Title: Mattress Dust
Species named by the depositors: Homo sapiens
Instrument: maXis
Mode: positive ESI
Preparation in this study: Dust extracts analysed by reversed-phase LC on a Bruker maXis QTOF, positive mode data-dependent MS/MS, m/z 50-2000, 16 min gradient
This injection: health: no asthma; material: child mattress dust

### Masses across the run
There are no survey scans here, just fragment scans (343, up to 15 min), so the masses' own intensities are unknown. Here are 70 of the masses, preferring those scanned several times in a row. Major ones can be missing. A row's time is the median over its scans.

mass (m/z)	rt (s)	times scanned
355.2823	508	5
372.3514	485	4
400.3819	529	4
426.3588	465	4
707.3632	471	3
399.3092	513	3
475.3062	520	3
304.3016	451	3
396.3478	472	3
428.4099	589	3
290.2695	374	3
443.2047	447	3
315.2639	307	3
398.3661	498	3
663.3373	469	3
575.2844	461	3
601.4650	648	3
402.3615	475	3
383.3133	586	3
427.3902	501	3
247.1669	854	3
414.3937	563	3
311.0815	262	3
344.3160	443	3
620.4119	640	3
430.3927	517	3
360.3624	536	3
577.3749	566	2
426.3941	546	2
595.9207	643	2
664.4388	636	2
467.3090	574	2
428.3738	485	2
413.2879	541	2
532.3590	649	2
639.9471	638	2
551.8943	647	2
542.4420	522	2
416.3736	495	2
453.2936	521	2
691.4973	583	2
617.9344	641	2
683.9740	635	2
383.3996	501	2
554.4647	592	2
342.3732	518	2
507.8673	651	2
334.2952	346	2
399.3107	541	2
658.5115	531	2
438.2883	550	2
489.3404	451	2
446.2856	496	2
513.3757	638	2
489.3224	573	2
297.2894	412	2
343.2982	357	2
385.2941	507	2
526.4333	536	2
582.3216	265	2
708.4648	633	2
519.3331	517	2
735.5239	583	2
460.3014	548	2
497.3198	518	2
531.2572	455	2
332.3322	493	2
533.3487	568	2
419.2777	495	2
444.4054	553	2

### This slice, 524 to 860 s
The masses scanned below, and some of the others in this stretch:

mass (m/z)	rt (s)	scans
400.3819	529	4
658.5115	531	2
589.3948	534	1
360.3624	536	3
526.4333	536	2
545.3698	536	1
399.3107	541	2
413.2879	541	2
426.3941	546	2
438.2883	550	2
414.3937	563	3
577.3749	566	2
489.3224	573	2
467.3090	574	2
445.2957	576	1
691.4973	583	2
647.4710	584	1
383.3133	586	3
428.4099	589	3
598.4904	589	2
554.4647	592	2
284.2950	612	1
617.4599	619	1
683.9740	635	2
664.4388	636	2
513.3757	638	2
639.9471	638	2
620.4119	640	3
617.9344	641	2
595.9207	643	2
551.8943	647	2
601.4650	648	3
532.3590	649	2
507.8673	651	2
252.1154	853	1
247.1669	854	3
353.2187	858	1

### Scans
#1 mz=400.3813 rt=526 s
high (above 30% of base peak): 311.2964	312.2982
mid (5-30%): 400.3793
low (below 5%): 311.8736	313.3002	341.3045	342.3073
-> Tentatively 2-hydroxyethyl-dimethyl-(2-octadecanoyloxyethyl)azanium, CCCCCCCCCCCCCCCCCC(=O)OCC[N+](C)(C)CCO or a related isomer (C24H50NO3, [M]+).
Peak formulas, by exact mass: m/z 311.2964 C20H39O2+ loss of C4H11NO | m/z 400.3793 precursor

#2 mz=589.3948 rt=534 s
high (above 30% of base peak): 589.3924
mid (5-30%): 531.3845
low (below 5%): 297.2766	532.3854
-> Tentatively CCCCCCCCCCCC(=O)OCCOCCOCCOCCOCCOCCOCCOCCOC or a related isomer (C29H58O10, [M+Na]+). This ion alone may not settle the call.
Peak formulas, by exact mass: m/z 297.2766 C19H37O2+ | m/z 589.3924 precursor

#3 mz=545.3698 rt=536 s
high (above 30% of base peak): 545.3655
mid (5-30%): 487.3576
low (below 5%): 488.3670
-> Best ion formula, uncertain: C27H54NaO9+. This ion alone may not settle the call.

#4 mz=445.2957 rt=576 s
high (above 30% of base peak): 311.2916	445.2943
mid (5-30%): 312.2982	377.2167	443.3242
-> Best ion formula, uncertain: C27H41O5+.

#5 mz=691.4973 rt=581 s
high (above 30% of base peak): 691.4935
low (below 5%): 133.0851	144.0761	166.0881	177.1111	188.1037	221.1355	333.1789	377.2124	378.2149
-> Likely formula C35H72O11 ([M+Na]+, ion C35H72NaO11+).
Ranked candidates for C35H72O11 [M+Na]+: CCCCCCCCCCCCCCCOCCOCCOCCOCCOCCOCCOCCOCCOCCOCCO 45% | CCCCCCCCCCCCCOCCOCCOCCOCCOCCOCCOCCOCCOCCOCCOCC 9% | CCCCCCCCCCCCOCC(C)OCC(C)OCC(C)OCCOCCOCCOCCOCCOCCOCCO 5% | something else 41%
Peak formulas, by exact mass: m/z 133.0851 C6H13O3+ | m/z 177.1111 C8H17O4+ | m/z 691.4935 precursor

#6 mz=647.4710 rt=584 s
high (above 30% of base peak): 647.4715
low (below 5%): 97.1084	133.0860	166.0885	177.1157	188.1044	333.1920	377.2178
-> Likely formula C33H68O10 ([M+Na]+, ion C33H68NaO10+). Likely class: Organooxygen compounds. This ion alone may not settle the call.
Peak formulas, by exact mass: m/z 133.0860 C6H13O3+ | m/z 377.2178 C16H34NaO8+ | m/z 647.4715 precursor

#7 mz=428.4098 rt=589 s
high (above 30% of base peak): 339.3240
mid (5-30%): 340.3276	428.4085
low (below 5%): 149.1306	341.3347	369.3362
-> Likely formula C26H54NO3 ([M]+, ion C26H54NO3+).
Ranked candidates for C26H54NO3 [M]+: CCCCCCCCCCCCCCCCCCCC(=O)OCC[N+](C)(C)CCO (in silico) 17% | something else 83%
Peak formulas, by exact mass: m/z 339.3240 C22H43O2+ loss of C4H11NO | m/z 428.4085 precursor

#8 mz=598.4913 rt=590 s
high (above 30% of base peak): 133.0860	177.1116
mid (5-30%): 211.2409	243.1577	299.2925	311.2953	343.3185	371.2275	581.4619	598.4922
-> Tentatively CCCCCCCCCCCCCCCOCCOCCOCCOCCOCCOCCOCCOCCO or a related isomer (C31H64O9, [M+NH4]+). Likely class: Organooxygen compounds.
Ranked candidates for C31H64O9 [M+NH4]+: CCCCCCCCCCCCCCCOCCOCCOCCOCCOCCOCCOCCOCCO 41% | something else 59%
Peak formulas, by exact mass: m/z 211.2409 C15H31+ | m/z 243.1577 C13H23O4+ | m/z 299.2925 C19H39O2+ | m/z 311.2953 C20H39O2+ | m/z 371.2275 C16H35O9+ | m/z 581.4619 C31H65O9+ loss of NH3 | m/z 598.4922 precursor

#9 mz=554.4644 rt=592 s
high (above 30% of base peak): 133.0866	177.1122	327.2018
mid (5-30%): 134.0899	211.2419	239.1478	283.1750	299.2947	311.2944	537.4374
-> Tentatively CCCCCCCCCCCCCCCOCCOCCOCCOCCOCCOCCOCCO or a related isomer (C29H60O8, [M+NH4]+). Likely class: Organooxygen compounds.
Peak formulas, by exact mass: m/z 211.2419 C15H31+ | m/z 239.1478 C10H23O6+ | m/z 283.1750 C12H27O7+ | m/z 299.2947 C19H39O2+ | m/z 327.2018 C14H31O8+ | m/z 537.4374 C29H61O8+ loss of NH3

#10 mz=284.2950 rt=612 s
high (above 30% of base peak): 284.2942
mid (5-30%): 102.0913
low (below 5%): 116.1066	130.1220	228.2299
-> Likely formula C18H37NO ([M+H]+, ion C18H38NO+).
Ranked candidates for C18H37NO [M+H]+: N-tridecylpentanamide, CCCCCCCCCCCCCNC(=O)CCCC 26% | N-butyltetradecanamide, CCCCCCCCCCCCCC(=O)NCCCC 13% | something else 61%
Peak formulas, by exact mass: m/z 102.0913 C5H12NO+ loss of C13H26 | m/z 116.1066 C6H14NO+ loss of C12H24 | m/z 130.1220 C7H16NO+ loss of C11H22 | m/z 228.2299 C14H30NO+ loss of C4H8 | m/z 284.2942 precursor

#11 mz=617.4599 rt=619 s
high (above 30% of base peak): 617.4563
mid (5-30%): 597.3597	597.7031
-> Composition C32H66NaO9+; not identified further. This ion alone may not settle the call.

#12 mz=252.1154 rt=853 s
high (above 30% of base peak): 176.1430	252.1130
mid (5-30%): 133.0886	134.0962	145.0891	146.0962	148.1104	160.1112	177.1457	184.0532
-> Mass differences fit C5H8 to 184.0532. Formula candidates: C14H19ClNO+ 0.32. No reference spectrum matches.

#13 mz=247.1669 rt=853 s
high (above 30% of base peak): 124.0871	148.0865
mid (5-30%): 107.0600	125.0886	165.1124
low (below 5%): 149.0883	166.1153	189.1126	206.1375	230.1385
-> Best ion formula, uncertain: C12H19N6+.
Peak formulas, by exact mass: m/z 107.0600 C6H7N2+ loss of C6H12N4 | m/z 124.0871 C6H10N3+ loss of C6H9N3 | m/z 148.0865 C8H10N3+ loss of C4H9N3 | m/z 165.1124 C8H13N4+ loss of C4H6N2 | m/z 189.1126 C10H13N4+ loss of C2H6N2

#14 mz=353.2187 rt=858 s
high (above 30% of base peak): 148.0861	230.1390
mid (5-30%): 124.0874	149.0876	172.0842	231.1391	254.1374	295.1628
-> Formula candidates: C17H29N4O4+ 0.31. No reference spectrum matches.

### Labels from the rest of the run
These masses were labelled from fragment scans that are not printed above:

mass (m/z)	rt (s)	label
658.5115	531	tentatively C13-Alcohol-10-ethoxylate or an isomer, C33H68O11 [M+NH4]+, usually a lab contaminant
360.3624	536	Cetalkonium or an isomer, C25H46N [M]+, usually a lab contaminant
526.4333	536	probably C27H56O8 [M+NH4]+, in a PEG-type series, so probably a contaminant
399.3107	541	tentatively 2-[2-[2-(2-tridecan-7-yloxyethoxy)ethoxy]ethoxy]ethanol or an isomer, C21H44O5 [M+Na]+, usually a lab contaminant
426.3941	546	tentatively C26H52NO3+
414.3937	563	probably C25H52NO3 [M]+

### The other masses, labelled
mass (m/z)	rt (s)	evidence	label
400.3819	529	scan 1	tentatively 2-hydroxyethyl-dimethyl-(2-octadecanoyloxyethyl)azanium or an isomer, C24H50NO3 [M]+, usually a lab contaminant
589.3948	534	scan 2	tentatively CCCCCCCCCCCC(=O)OCCOCCOCCOCCOCCOCCOCCOCCOC or an isomer, C29H58O10 [M+Na]+, usually a lab contaminant
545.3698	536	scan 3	tentatively C27H54NaO9+
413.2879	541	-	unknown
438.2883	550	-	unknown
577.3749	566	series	probably a PEG-type polymer or detergent, one of a series 44.026 Da apart in neutral mass
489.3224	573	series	probably a PEG-type polymer or detergent, one of a series 44.026 Da apart in neutral mass
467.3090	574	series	probably a PEG-type polymer or detergent, one of a series 44.026 Da apart in neutral mass
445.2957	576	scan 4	tentatively C27H41O5+, in a PEG-type series, so probably a contaminant
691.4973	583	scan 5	probably C35H72O11 [M+Na]+
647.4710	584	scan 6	probably C33H68O10 [M+Na]+
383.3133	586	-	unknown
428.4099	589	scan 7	probably C26H54NO3 [M]+
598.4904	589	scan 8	tentatively CCCCCCCCCCCCCCCOCCOCCOCCOCCOCCOCCOCCOCCO or an isomer, C31H64O9 [M+NH4]+, usually a lab contaminant
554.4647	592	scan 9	tentatively CCCCCCCCCCCCCCCOCCOCCOCCOCCOCCOCCOCCO or an isomer, C29H60O8 [M+NH4]+, usually a lab contaminant
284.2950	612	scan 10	probably C18H37NO [M+H]+
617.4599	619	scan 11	probably C32H66NaO9+
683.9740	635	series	probably a PEG-type polymer or detergent, one of a series 44.026 Da apart in neutral mass
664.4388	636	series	probably a PEG-type polymer or detergent, one of a series 44.026 Da apart in neutral mass
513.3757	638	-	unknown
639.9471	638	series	probably a PEG-type polymer or detergent, one of a series 44.026 Da apart in neutral mass
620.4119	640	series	probably a PEG-type polymer or detergent, one of a series 44.026 Da apart in neutral mass
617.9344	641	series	probably a PEG-type polymer or detergent, one of a series 44.026 Da apart in neutral mass
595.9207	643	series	probably a PEG-type polymer or detergent, one of a series 44.026 Da apart in neutral mass
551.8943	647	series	probably a PEG-type polymer or detergent, one of a series 44.026 Da apart in neutral mass
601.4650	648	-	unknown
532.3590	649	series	probably a PEG-type polymer or detergent, one of a series 44.026 Da apart in neutral mass
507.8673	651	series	probably a PEG-type polymer or detergent, one of a series 44.026 Da apart in neutral mass
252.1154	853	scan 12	unknown
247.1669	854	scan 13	tentatively C12H19N6+
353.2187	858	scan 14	unknown